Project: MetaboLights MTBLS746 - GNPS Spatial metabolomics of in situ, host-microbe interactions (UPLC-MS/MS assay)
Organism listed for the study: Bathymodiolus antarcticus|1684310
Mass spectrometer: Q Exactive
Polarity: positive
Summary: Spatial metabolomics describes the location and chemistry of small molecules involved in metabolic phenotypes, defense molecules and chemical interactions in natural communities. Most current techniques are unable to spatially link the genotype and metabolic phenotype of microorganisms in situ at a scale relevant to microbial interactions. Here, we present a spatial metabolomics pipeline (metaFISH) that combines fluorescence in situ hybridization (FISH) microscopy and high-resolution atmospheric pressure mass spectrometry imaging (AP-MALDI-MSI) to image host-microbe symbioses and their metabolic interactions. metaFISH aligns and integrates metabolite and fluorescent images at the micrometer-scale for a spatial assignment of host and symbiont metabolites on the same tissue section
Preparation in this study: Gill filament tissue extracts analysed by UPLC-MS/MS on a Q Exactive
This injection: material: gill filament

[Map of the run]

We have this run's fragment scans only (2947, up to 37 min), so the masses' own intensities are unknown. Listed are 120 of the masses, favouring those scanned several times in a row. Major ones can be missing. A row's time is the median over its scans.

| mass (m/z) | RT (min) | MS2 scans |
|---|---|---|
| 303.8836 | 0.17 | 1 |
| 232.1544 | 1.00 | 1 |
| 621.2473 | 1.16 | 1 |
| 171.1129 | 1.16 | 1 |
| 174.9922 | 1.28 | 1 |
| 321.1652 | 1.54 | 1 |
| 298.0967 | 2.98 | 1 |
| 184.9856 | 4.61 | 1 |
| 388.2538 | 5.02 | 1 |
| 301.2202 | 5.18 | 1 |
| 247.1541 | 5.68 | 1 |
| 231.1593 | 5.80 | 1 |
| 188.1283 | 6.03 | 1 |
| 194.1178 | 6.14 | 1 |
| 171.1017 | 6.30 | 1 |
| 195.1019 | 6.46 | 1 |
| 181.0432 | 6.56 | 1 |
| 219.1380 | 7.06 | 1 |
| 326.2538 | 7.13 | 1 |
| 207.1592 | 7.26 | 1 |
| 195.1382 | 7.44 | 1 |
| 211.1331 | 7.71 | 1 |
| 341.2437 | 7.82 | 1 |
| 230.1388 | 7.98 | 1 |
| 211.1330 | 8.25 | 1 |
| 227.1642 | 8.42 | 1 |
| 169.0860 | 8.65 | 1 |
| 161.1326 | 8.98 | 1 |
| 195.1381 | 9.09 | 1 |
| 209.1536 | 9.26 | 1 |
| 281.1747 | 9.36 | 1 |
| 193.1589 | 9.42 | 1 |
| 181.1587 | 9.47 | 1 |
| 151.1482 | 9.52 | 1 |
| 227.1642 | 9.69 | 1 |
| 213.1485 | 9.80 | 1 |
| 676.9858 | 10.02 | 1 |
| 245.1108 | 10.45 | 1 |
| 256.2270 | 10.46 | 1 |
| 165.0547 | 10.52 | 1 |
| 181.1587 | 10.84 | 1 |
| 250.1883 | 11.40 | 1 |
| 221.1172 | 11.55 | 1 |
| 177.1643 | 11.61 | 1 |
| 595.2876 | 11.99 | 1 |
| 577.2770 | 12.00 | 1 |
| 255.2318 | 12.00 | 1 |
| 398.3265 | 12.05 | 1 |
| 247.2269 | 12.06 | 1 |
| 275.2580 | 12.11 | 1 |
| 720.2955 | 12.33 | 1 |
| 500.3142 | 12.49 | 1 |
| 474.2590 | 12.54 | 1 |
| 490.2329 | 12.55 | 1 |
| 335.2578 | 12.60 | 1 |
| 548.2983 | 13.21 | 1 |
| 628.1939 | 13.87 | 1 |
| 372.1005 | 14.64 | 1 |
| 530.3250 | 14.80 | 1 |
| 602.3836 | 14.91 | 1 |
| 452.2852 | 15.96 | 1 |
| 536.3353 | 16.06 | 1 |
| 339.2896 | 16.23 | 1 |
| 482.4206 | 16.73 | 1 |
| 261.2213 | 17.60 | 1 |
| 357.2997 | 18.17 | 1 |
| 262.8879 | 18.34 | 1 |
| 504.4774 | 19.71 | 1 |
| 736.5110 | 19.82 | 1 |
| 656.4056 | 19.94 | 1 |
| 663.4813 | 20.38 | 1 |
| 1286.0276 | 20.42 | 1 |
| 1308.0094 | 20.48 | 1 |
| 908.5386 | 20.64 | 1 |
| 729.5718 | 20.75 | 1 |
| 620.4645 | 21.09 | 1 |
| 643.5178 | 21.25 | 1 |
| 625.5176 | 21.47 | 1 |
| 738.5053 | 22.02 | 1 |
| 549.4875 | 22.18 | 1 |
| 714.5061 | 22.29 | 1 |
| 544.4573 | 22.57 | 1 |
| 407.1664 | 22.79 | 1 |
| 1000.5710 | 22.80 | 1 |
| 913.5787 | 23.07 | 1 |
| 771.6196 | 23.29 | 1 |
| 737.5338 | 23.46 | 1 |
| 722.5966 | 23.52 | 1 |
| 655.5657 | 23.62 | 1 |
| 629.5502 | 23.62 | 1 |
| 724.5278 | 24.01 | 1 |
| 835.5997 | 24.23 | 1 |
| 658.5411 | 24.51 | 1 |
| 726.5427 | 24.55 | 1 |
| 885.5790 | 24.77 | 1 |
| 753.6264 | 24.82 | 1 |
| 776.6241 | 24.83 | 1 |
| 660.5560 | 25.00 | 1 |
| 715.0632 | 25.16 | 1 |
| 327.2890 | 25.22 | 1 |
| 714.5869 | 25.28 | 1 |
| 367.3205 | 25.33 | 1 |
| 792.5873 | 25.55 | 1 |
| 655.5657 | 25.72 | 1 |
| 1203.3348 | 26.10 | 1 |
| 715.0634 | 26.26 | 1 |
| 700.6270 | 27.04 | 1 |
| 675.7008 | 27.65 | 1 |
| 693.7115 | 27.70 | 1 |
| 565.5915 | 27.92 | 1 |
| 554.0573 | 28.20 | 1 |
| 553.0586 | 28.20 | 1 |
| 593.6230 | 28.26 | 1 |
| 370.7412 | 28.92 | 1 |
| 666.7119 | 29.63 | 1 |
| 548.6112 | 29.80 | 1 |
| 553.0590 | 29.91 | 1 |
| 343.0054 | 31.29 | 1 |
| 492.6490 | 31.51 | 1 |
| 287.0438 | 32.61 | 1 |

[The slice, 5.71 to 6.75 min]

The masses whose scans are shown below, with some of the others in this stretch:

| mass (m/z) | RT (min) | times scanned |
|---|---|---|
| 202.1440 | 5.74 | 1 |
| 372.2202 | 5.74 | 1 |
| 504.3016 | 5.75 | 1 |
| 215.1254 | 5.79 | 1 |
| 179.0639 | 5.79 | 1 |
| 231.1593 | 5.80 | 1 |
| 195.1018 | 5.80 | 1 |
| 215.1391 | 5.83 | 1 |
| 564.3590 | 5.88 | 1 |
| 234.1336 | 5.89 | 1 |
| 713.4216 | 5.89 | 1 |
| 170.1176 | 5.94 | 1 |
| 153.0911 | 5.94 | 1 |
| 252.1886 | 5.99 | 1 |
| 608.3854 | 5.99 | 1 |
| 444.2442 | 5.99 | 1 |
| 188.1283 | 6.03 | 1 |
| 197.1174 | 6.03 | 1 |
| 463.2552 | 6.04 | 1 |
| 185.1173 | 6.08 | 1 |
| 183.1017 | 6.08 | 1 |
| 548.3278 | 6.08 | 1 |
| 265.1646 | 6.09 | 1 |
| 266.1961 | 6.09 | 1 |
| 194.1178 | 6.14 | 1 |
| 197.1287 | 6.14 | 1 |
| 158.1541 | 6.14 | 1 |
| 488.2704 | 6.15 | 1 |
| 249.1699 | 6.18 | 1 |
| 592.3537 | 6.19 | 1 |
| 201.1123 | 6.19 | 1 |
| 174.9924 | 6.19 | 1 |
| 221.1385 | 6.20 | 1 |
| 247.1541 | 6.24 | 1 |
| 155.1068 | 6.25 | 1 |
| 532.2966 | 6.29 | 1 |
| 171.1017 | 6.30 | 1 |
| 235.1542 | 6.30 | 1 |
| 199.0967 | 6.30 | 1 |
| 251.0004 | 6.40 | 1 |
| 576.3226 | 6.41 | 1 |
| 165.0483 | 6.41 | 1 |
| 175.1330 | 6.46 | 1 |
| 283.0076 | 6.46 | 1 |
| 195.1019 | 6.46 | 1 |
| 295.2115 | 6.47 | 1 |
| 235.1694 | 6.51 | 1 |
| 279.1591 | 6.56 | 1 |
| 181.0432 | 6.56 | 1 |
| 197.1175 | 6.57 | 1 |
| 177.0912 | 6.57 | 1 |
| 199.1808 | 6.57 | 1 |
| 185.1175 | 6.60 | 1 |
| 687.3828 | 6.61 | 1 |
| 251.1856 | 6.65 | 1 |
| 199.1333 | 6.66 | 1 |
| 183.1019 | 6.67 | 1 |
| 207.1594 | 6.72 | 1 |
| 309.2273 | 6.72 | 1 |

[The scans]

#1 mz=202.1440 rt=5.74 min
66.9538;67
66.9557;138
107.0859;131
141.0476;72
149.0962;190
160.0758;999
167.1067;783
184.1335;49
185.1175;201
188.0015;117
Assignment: Ion formula C10H20NO3+; adduct and structure open.
Peak formulas, by exact mass:
- 185.1175: C10H17O3+ (loss of NH3)
- 184.1335: C10H18NO2+ (loss of H2O)
- 167.1067: C10H15O2+ (loss of H2O + NH3)
- 149.0962: C10H13O+ (loss of 2 H2O + NH3)
- 107.0859: C8H11+

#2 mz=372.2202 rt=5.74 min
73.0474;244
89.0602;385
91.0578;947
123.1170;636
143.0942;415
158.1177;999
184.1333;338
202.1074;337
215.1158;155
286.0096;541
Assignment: Best ion formula, uncertain: C19H34NO4S+.
Peak formulas, by exact mass:
- 202.1074: C9H16NO4+
- 184.1333: C10H18NO2+
- 158.1177: C8H16NO2+
- 123.1170: C9H15+
- 91.0578: C4H11S+

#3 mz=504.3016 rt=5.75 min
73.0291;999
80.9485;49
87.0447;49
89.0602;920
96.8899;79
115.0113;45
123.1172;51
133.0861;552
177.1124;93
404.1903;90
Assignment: Likely formula C21H42O12 ([M+NH4]+, ion C21H46NO12+). Class: Carboxylic acids and derivatives.
Peak formulas, by exact mass:
- 177.1124: C8H17O4+
- 133.0861: C6H13O3+
- 123.1172: C9H15+
- 89.0602: C4H9O2+
- 87.0447: C4H7O2+
- 73.0291: C3H5O2+

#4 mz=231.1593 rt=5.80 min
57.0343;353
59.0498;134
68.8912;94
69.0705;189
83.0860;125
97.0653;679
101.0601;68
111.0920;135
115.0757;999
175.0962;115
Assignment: Ion formula C12H23O4+; adduct and structure open.
Peak formulas, by exact mass:
- 175.0962: C8H15O4+ (loss of C4H8)
- 115.0757: C6H11O2+
- 101.0601: C5H9O2+
- 97.0653: C6H9O+
- 83.0860: C6H11+
- 69.0705: C5H9+
- 59.0498: C3H7O+
- 57.0343: C3H5O+

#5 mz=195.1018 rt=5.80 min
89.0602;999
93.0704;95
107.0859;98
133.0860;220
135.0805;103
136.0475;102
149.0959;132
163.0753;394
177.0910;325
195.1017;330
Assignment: Ion formula C11H15O3+; adduct and structure open.
Peak formulas, by exact mass:
- 195.1017: C11H15O3+ precursor
- 177.0910: C11H13O2+ (loss of H2O)
- 163.0753: C10H11O2+ (loss of CH4O)
- 149.0959: C10H13O+ (loss of CH2O2)
- 135.0805: C9H11O+ (loss of C2H4O2)
- 107.0859: C8H11+ (loss of C3H4O3)
- 93.0704: C7H9+

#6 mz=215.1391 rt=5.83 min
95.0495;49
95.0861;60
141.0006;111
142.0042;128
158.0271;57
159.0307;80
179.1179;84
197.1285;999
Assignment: Formula C10H18N2O3, ion [M+H]+. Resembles Dethiobiotin (C(CCCC1NC(=O)NC1C)CC(=O)O) but not peak for peak; possibly an isomer. Belongs to Lipids and lipid-like molecules > Fatty Acyls.
Peak formulas, by exact mass:
- 197.1285: C10H17N2O2+ (loss of H2O)
- 179.1179: C10H15N2O+ (loss of 2 H2O)
- 95.0861: C7H11+

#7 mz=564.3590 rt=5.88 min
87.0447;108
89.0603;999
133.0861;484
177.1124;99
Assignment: Best structure, with high confidence: dodecaethylene glycol, OCCOCCOCCOCCOCCOCCOCCOCCOCCOCCOCCOCCO (C24H50O13, [M+NH4]+). Class: Organooxygen compounds.
Candidates for C24H50O13 [M+NH4]+, with the chance of each:
- dodecaethylene glycol, OCCOCCOCCOCCOCCOCCOCCOCCOCCOCCOCCOCCO: 0.96
- something else: 0.04
Peak formulas, by exact mass:
- 177.1124: C8H17O4+ (*CCOCCOCCOCCO)
- 133.0861: C6H13O3+ (*CCOCCOCCO)
- 89.0603: C4H9O2+ (*CCOCCO)
- 87.0447: C4H7O2+

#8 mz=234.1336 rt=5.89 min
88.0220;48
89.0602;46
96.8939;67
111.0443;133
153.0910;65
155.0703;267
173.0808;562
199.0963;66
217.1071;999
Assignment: Ion formula C10H20NO5+; adduct and structure open.
Peak formulas, by exact mass:
- 217.1071: C10H17O5+ (loss of NH3)
- 199.0963: C10H15O4+ (loss of H2O + NH3)
- 173.0808: C8H13O4+ (loss of C2H7NO)
- 155.0703: C8H11O3+
- 153.0910: C9H13O2+
- 111.0443: C6H7O2+
- 89.0602: C4H9O2+

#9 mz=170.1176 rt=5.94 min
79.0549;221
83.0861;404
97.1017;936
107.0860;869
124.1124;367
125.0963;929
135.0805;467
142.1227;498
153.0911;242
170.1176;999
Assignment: Ion formula C9H16NO2+; adduct and structure open.
Candidates for C9H17NO3 [M+H-H2O]+, with the chance of each:
- 9-amino-9-oxononanoic acid, NC(=O)CCCCCCCC(=O)O: 0.10
- something else: 0.90
Peak formulas, by exact mass:
- 170.1176: C9H16NO2+ precursor
- 153.0911: C9H13O2+ (loss of NH3)
- 142.1227: C8H16NO+ (loss of CO)
- 135.0805: C9H11O+ (loss of H2O + NH3)
- 125.0963: C8H13O+ (loss of CH3NO)
- 124.1124: C8H14N+ (loss of CH2O2)
- 107.0860: C8H11+ (loss of CH5NO2)
- 97.1017: C7H13+ (loss of C2H3NO2)
- 83.0861: C6H11+ (loss of C3H5NO2)
- 79.0549: C6H7+ (loss of C3H9NO2)

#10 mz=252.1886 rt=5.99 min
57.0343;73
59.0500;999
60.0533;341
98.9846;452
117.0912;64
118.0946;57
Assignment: Likely formula C12H26O5 ([M+H]+, ion C12H27O5+). Class: Organooxygen compounds. The selected precursor is its M+1 isotope peak.

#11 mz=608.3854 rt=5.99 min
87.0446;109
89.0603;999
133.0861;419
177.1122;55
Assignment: Best structure, with high confidence: HO-PEG13-OH, OCCOCCOCCOCCOCCOCCOCCOCCOCCOCCOCCOCCOCCO (C26H54O14, [M+NH4]+). Class: Organooxygen compounds.
Candidates for C26H54O14 [M+NH4]+, with the chance of each:
- HO-PEG13-OH, OCCOCCOCCOCCOCCOCCOCCOCCOCCOCCOCCOCCOCCO: 0.96
- something else: 0.04
Peak formulas, by exact mass:
- 177.1122: C8H17O4+ (*CCOCCOCCOCCO)
- 133.0861: C6H13O3+ (*CCOCCOCCO)
- 89.0603: C4H9O2+ (*CCOCCO)
- 87.0446: C4H7O2+

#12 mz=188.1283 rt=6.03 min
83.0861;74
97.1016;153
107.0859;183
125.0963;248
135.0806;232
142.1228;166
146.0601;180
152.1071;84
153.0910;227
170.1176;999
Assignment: [M+H]+ of C9H17NO3; best candidate, uncertain: 9-amino-9-oxononanoic acid, NC(=O)CCCCCCCC(=O)O. Class: Fatty Acyls.
Candidates for C9H17NO3 [M+H]+, with the chance of each:
- 9-amino-9-oxononanoic acid, NC(=O)CCCCCCCC(=O)O: 0.52
- 8-amino-7-oxononanoic acid, CC(N)C(=O)CCCCCC(=O)O: 0.07
- 8-amino-2-methyl-8-oxooctanoic acid, CC(CCCCCC(N)=O)C(=O)O: 0.05
- something else: 0.36
Peak formulas, by exact mass:
- 170.1176: C9H16NO2+ (loss of H2O)
- 153.0910: C9H13O2+ (loss of H2O + NH3)
- 152.1071: C9H14NO+ (loss of 2 H2O)
- 142.1228: C8H16NO+ (loss of CH2O2)
- 135.0806: C9H11O+ (loss of 2 H2O + NH3)
- 125.0963: C8H13O+ (loss of CH5NO2)
- 107.0859: C8H11+
- 97.1016: C7H13+ (loss of C2H5NO3)
- 83.0861: C6H11+

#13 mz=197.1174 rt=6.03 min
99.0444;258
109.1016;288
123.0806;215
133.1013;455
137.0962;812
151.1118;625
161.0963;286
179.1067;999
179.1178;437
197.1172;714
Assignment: Ion formula C11H17O3+; adduct and structure open.
Peak formulas, by exact mass:
- 197.1172: C11H17O3+ precursor
- 179.1067: C11H15O2+ (loss of H2O)
- 161.0963: C11H13O+ (loss of 2 H2O)
- 151.1118: C10H15O+ (loss of CH2O2)
- 137.0962: C9H13O+ (loss of C2H4O2)
- 133.1013: C10H13+ (loss of CH2O2 + H2O)
- 123.0806: C8H11O+ (loss of C3H6O2)
- 109.1016: C8H13+ (loss of C3H4O3)
- 99.0444: C5H7O2+ (loss of C6H10O)

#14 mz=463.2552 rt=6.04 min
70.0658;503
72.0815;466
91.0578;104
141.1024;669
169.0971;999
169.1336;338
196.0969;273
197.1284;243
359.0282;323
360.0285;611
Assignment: Likely formula C23H34N4O6 ([M+H]+, ion C23H35N4O6+). Class: Polypeptides.
Peak formulas, by exact mass:
- 197.1284: C10H17N2O2+
- 196.0969: C10H14NO3+
- 169.1336: C9H17N2O+
- 169.0971: C8H13N2O2+
- 141.1024: C7H13N2O+
- 72.0815: C4H10N+
- 70.0658: C4H8N+

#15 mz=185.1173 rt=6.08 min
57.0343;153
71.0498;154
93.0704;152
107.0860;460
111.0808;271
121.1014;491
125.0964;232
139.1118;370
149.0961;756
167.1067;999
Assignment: Likely formula C10H16O3 ([M+H]+, ion C10H17O3+).
Peak formulas, by exact mass:
- 167.1067: C10H15O2+ (loss of H2O)
- 149.0961: C10H13O+ (loss of 2 H2O)
- 139.1118: C9H15O+ (loss of CH2O2)
- 125.0964: C8H13O+ (loss of C2H4O2)
- 121.1014: C9H13+ (loss of CH2O2 + H2O)
- 111.0808: C7H11O+ (loss of C3H6O2)
- 107.0860: C8H11+ (loss of C2H6O3)
- 93.0704: C7H9+ (loss of C3H8O3)
- 71.0498: C4H7O+
- 57.0343: C3H5O+

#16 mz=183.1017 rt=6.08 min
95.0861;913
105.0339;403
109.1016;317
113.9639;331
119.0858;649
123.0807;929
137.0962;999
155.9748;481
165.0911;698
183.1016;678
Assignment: Ion formula C10H15O3+; adduct and structure open.
Peak formulas, by exact mass:
- 183.1016: C10H15O3+ precursor
- 165.0911: C10H13O2+ (loss of H2O)
- 137.0962: C9H13O+ (loss of CH2O2)
- 123.0807: C8H11O+ (loss of C2H4O2)
- 119.0858: C9H11+ (loss of CH2O2 + H2O)
- 109.1016: C8H13+ (loss of C2H2O3)
- 105.0339: C7H5O+
- 95.0861: C7H11+ (loss of C3H4O3)

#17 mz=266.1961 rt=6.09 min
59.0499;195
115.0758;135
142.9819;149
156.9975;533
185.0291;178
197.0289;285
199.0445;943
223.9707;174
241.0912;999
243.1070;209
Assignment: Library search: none. No confident formula. By mass alone: 59.0499 C3H7O+.

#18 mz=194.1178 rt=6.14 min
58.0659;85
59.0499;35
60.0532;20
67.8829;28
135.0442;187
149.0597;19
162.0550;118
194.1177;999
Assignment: Likely formula C11H15NO2 ([M+H]+, ion C11H16NO2+).
Candidates for C11H15NO2 [M+H]+, with the chance of each:
- 1,3-Benzodioxolylbutanamine, CCC(N)Cc1ccc2c(c1)OCO2: 0.13
- CNC(C)Cc1cccc(C(=O)O)c1 (in silico): 0.03
- something else: 0.84
Peak formulas, by exact mass:
- 194.1177: C11H16NO2+ precursor
- 149.0597: C9H9O2+ (loss of C2H7N)
- 135.0442: C8H7O2+ (loss of C3H9N)
- 59.0499: C3H7O+
- 58.0659: C3H8N+

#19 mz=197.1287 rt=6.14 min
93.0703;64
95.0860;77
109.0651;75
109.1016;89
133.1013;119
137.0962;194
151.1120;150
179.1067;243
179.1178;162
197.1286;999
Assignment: Best ion formula, uncertain: C10H17N2O2+.
Peak formulas, by exact mass:
- 197.1286: C10H17N2O2+ precursor
- 179.1178: C10H15N2O+ (loss of H2O)
- 137.0962: C9H13O+ (loss of CH4N2O)
- 109.1016: C8H13+ (loss of C2H4N2O2)
- 109.0651: C7H9O+ (loss of C3H8N2O)
- 95.0860: C7H11+
- 93.0703: C7H9+

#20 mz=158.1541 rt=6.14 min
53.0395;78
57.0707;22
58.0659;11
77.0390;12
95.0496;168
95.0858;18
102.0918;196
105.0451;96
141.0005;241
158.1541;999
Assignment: Likely formula C9H19NO ([M+H]+, ion C9H20NO+).

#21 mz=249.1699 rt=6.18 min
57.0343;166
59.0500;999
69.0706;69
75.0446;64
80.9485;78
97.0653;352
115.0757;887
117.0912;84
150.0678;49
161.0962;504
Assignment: Likely formula C12H24O5 ([M+H]+, ion C12H25O5+). Class: Organooxygen compounds.
Peak formulas, by exact mass:
- 161.0962: C11H13O+
- 117.0912: C6H13O2+
- 115.0757: C6H11O2+
- 97.0653: C6H9O+
- 75.0446: C3H7O2+
- 69.0706: C5H9+
- 59.0500: C3H7O+
- 57.0343: C3H5O+

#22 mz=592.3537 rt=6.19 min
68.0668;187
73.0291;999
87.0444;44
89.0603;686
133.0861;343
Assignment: Likely formula C25H50O14 ([M+NH4]+, ion C25H54NO14+). Class: Carboxylic acids and derivatives.
Candidates for C25H50O14 [M+NH4]+, with the chance of each:
- O=COCCOCCOCCOCCOCCOCCOCCOCCOCCOCCOCCOCCO (in silico): 0.19
- COC(=O)COCCOCCOCCOCCOCCOCCOCCOCCOCCOCCOCCO: 0.05
- O=C(O)CCOCCOCCOCCOCCOCCOCCOCCOCCOCCOCCOCCO: 0.04
- something else: 0.72
Peak formulas, by exact mass:
- 133.0861: C6H13O3+
- 89.0603: C4H9O2+
- 87.0444: C4H7O2+
- 73.0291: C3H5O2+

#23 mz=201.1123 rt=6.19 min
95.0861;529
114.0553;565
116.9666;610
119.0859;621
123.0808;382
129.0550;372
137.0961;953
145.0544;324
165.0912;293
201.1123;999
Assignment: Ion formula C10H17O4+; adduct and structure open.
Peak formulas, by exact mass:
- 201.1123: C10H17O4+ precursor
- 165.0912: C10H13O2+ (loss of 2 H2O)
- 137.0961: C9H13O+ (loss of CH2O2 + H2O)
- 129.0550: C6H9O3+ (loss of C4H8O)
- 123.0808: C8H11O+ (loss of C2H6O3)
- 119.0859: C9H11+
- 95.0861: C7H11+

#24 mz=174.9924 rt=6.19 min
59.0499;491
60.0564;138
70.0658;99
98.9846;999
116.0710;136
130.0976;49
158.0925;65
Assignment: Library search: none. No confident formula.

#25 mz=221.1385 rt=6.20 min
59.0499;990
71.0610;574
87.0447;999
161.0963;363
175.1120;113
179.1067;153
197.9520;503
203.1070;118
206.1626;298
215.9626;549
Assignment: Best ion formula, uncertain: C10H21O5+.

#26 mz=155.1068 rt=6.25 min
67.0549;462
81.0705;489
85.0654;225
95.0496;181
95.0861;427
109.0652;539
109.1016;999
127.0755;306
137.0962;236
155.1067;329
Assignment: Likely formula C9H14O2 ([M+H]+, ion C9H15O2+).
Peak formulas, by exact mass:
- 155.1067: C9H15O2+ precursor
- 137.0962: C9H13O+ (loss of H2O)
- 127.0755: C7H11O2+ (loss of C2H4)
- 109.1016: C8H13+ (loss of CH2O2)
- 109.0652: C7H9O+ (loss of C2H6O)
- 95.0861: C7H11+ (loss of C2H4O2)
- 95.0496: C6H7O+ (loss of C3H8O)
- 85.0654: C5H9O+ (loss of C4H6O)
- 81.0705: C6H9+ (loss of C3H6O2)
- 67.0549: C5H7+ (loss of C4H8O2)

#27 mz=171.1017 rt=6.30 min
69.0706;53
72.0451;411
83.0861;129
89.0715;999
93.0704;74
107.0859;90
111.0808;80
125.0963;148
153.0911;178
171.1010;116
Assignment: Likely formula C9H14O3 ([M+H]+, ion C9H15O3+).

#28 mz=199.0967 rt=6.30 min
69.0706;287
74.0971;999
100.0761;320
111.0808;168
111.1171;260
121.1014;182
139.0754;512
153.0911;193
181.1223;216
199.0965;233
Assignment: Likely formula C10H14O4 ([M+H]+, ion C10H15O4+).
Peak formulas, by exact mass:
- 199.0965: C10H15O4+ precursor
- 153.0911: C9H13O2+ (loss of CH2O2)
- 139.0754: C8H11O2+ (loss of C2H4O2)
- 121.1014: C9H13+ (loss of CH2O4)
- 111.1171: C8H15+ (loss of C2O4)
- 111.0808: C7H11O+ (loss of C3H4O3)
- 69.0706: C5H9+

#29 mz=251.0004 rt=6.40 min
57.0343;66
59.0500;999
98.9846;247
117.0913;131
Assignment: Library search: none. No confident formula.

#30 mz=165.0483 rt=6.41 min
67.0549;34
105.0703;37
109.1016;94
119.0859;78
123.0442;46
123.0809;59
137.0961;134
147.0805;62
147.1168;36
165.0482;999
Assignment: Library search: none. No confident formula. By mass alone: 105.0703 C8H9+.

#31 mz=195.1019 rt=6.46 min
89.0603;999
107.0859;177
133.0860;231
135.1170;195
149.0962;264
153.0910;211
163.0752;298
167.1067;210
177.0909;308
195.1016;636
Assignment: Ion formula C11H15O3+; adduct and structure open.
Peak formulas, by exact mass:
- 195.1016: C11H15O3+ precursor
- 177.0909: C11H13O2+ (loss of H2O)
- 167.1067: C10H15O2+ (loss of CO)
- 163.0752: C10H11O2+ (loss of CH4O)
- 153.0910: C9H13O2+ (loss of C2H2O)
- 149.0962: C10H13O+ (loss of CH2O2)
- 107.0859: C8H11+ (loss of C3H4O3)

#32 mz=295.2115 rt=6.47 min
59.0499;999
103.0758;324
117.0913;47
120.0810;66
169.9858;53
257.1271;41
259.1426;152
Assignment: Likely formula C14H30O6 ([M+H]+, ion C14H31O6+). Class: Organooxygen compounds.
Candidates for C14H30O6 [M+H]+, with the chance of each:
- COCCOCCCOCCCOCCOCCOC (in silico): 0.08
- CC(O)COCC(C)OCCOC(C)COCC(C)O: 0.06
- CC(O)COC(C)COCCOCC(C)OCC(C)O: 0.05
- OCCCOCCCOCCCOCCOCCCO (in silico): 0.03
- something else: 0.78
Peak formulas, by exact mass:
- 117.0913: C6H13O2+
- 103.0758: C5H11O2+
- 59.0499: C3H7O+

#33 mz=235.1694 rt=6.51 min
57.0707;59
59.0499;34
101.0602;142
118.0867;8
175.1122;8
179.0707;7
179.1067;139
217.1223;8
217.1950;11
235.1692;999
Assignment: Ion formula C15H23O2+; adduct and structure open.
Peak formulas, by exact mass:
- 235.1692: C15H23O2+ precursor
- 179.1067: C11H15O2+ (loss of C4H8)
- 175.1122: C12H15O+ (loss of C3H8O)
- 101.0602: C5H9O2+
- 59.0499: C3H7O+
- 57.0707: C4H9+

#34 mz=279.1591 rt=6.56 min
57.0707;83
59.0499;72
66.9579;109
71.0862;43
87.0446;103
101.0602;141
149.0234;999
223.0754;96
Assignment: Likely formula C16H22O4 ([M+H]+, ion C16H23O4+).
Peak formulas, by exact mass:
- 149.0234: C8H5O3+
- 101.0602: C5H9O2+
- 87.0446: C4H7O2+
- 71.0862: C5H11+
- 59.0499: C3H7O+
- 57.0707: C4H9+

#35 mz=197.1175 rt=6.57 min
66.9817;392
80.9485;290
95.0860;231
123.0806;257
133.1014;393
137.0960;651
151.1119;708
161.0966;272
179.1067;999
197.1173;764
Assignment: Ion formula C11H17O3+; adduct and structure open.
Candidates for C11H16O3 [M+H]+, with the chance of each:
- Loliolide, CC1(C)CC(O)CC2(C)OC(=O)C=C12: 0.17
- something else: 0.83
Peak formulas, by exact mass:
- 197.1173: C11H17O3+ precursor
- 179.1067: C11H15O2+ (loss of H2O)
- 161.0966: C11H13O+ (loss of 2 H2O)
- 151.1119: C10H15O+ (loss of CH2O2)
- 137.0960: C9H13O+ (loss of C2H4O2)
- 133.1014: C10H13+ (loss of CH2O2 + H2O)
- 123.0806: C8H11O+ (loss of C3H6O2)
- 95.0860: C7H11+

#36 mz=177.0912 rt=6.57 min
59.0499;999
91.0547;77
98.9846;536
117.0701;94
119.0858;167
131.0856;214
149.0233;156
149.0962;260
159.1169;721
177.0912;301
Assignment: Ion formula C11H13O2+; adduct and structure open.
Candidates for C11H12O2 [M+H]+, with the chance of each:
- Cinnamyl acetate, CC(=O)OCC=Cc1ccccc1: 0.19
- something else: 0.81
Peak formulas, by exact mass:
- 177.0912: C11H13O2+ precursor
- 149.0962: C10H13O+ (loss of CO)
- 131.0856: C10H11+ (loss of CH2O2)
- 119.0858: C9H11+ (loss of C2H2O2)
- 117.0701: C9H9+ (loss of C2H4O2)
- 91.0547: C7H7+ (loss of C4H6O2)
- 59.0499: C3H7O+

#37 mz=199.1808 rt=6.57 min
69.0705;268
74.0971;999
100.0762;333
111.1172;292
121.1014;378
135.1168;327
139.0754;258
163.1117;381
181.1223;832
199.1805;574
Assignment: Best ion formula, uncertain: C11H23N2O+. The call may need more than this one scan.
Peak formulas, by exact mass:
- 199.1805: C11H23N2O+ precursor
- 135.1168: C10H15+
- 121.1014: C9H13+
- 111.1172: C8H15+ (loss of C3H8N2O)
- 100.0762: C5H10NO+ (loss of C6H13N)
- 74.0971: C4H12N+
- 69.0705: C5H9+

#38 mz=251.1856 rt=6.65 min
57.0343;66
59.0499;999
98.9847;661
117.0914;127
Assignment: Likely formula C12H26O5 ([M+H]+, ion C12H27O5+). Class: Organooxygen compounds.
Candidates for C12H26O5 [M+H]+, with the chance of each:
- Tetrapropylene glycol, CC(O)COC(C)COC(C)COC(C)CO: 0.46
- 3-[3-[3-(3-hydroxypropoxy)propoxy]propoxy]propan-1-ol, OCCCOCCCOCCCOCCCO: 0.10
- CC(O)COCC(C)OC(C)COCC(C)O: 0.06
- CC(O)COC(C)COCC(C)OCC(C)O: 0.06
- 1-[2-[2-(2-hydroxypropoxy)propoxy]propoxy]propan-2-ol, CC(O)COCC(C)OCC(C)OCC(C)O: 0.06
- something else: 0.26
Peak formulas, by exact mass:
- 117.0914: C6H13O2+
- 59.0499: C3H7O+
- 57.0343: C3H5O+

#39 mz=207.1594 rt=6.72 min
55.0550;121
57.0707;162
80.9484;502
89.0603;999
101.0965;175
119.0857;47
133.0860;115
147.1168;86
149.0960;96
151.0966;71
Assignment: [M+H]+ of C10H22O4; probably Triethylene glycol monobutyl ether, CCCCOCCOCCOCCO or a near isomer. Class: Organooxygen compounds.
Candidates for C10H22O4 [M+H]+, with the chance of each:
- Triethylene glycol monobutyl ether, CCCCOCCOCCOCCO: 0.20
- something else: 0.80
Peak formulas, by exact mass:
- 151.0966: C6H15O4+ (loss of C4H8)
- 133.0860: C6H13O3+ (loss of C4H10O)
- 119.0857: C9H11+
- 101.0965: C6H13O+
- 89.0603: C4H9O2+
- 57.0707: C4H9+
- 55.0550: C4H7+

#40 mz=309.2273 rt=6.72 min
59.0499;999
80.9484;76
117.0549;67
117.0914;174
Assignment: Likely formula C15H32O6 ([M+H]+, ion C15H33O6+). Class: Organooxygen compounds.
Candidates for C15H32O6 [M+H]+, with the chance of each:
- PPG (5), CC(O)COC(C)COC(C)COC(C)COC(C)CO: 0.28
- CC(O)COCC(C)OC(C)COCC(C)OC(C)CO: 0.08
- CC(O)COC(C)COCC(C)OCC(C)OCC(C)O: 0.04
- OCCCOCCCOCCCOCCCOCCCO: 0.03
- something else: 0.57
Peak formulas, by exact mass:
- 117.0914: C6H13O2+
- 117.0549: C5H9O3+
- 59.0499: C3H7O+

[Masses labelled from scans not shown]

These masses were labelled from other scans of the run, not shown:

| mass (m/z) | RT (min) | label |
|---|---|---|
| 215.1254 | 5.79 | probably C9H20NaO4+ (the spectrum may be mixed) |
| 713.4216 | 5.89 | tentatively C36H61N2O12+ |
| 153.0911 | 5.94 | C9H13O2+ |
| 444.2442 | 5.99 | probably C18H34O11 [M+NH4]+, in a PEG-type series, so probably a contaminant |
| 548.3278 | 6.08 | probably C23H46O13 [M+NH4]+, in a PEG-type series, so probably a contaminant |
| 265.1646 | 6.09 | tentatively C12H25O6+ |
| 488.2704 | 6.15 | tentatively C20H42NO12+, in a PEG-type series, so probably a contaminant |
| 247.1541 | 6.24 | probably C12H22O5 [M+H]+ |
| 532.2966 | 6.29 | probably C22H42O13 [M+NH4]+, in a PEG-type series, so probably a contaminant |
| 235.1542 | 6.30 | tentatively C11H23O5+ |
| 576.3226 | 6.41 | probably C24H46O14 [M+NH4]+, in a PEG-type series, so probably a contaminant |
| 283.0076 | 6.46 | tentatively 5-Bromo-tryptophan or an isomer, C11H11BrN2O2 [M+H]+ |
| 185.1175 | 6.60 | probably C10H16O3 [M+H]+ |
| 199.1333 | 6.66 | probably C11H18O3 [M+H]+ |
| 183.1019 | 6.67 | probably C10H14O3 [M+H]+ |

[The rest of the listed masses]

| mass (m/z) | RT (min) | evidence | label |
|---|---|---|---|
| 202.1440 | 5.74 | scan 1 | C10H20NO3+ |
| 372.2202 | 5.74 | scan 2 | tentatively C19H34NO4S+ |
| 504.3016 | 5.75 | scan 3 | probably C21H42O12 [M+NH4]+, in a PEG-type series, so probably a contaminant |
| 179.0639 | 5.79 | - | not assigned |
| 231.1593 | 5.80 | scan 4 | C12H23O4+ |
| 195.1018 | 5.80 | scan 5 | C11H15O3+ |
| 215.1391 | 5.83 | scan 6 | tentatively Dethiobiotin or an isomer, C10H18N2O3 [M+H]+ |
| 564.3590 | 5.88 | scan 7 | dodecaethylene glycol, C24H50O13 [M+NH4]+, usually a lab contaminant |
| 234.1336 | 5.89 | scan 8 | C10H20NO5+ |
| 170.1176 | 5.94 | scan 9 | C9H16NO2+ |
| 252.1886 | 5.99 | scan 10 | perhaps an isotope peak of C12H27O5+ |
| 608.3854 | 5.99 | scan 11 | HO-PEG13-OH, C26H54O14 [M+NH4]+, usually a lab contaminant |
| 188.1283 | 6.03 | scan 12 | tentatively 9-amino-9-oxononanoic acid, C9H17NO3 [M+H]+ |
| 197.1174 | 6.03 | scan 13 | C11H17O3+ |
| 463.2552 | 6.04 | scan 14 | probably C23H34N4O6 [M+H]+ |
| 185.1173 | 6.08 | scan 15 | probably C10H16O3 [M+H]+ |
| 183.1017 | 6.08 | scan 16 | C10H15O3+ |
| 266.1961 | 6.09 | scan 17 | not assigned |
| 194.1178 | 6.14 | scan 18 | probably C11H15NO2 [M+H]+ |
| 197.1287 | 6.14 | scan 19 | tentatively C10H17N2O2+ |
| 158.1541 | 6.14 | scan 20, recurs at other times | probably C9H19NO [M+H]+ (perhaps background, or a peak's tail) |
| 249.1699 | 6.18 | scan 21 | probably C12H24O5 [M+H]+ |
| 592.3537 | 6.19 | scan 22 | probably C25H50O14 [M+NH4]+, in a PEG-type series, so probably a contaminant |
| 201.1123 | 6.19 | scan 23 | C10H17O4+ |
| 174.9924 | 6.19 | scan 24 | not assigned |
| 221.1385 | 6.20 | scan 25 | tentatively C10H21O5+ |
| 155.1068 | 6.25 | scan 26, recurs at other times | probably C9H14O2 [M+H]+ (perhaps background, or a peak's tail) |
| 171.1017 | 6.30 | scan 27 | probably C9H14O3 [M+H]+ |
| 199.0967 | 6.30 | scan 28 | probably C10H14O4 [M+H]+ |
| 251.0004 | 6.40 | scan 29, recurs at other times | not assigned (perhaps background, or a peak's tail) |
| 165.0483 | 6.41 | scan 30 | not assigned |
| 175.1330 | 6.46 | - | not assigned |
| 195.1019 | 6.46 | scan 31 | C11H15O3+ |
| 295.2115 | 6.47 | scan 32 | probably C14H30O6 [M+H]+ |
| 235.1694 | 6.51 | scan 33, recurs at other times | C15H23O2+ (perhaps background, or a peak's tail) |
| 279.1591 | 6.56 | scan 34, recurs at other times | probably C16H22O4 [M+H]+ (perhaps background, or a peak's tail) |
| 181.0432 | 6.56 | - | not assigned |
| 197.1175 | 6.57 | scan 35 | C11H17O3+ |
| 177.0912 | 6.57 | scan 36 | C11H13O2+ |
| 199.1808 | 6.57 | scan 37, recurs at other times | tentatively C11H23N2O+ (perhaps background, or a peak's tail) |
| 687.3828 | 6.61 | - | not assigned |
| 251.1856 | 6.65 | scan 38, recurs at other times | probably C12H26O5 [M+H]+ (perhaps background, or a peak's tail) |
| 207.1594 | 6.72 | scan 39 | likely Triethylene glycol monobutyl ether or an isomer, C10H22O4 [M+H]+, usually a lab contaminant |
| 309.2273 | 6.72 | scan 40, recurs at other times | probably C15H32O6 [M+H]+ (perhaps background, or a peak's tail) |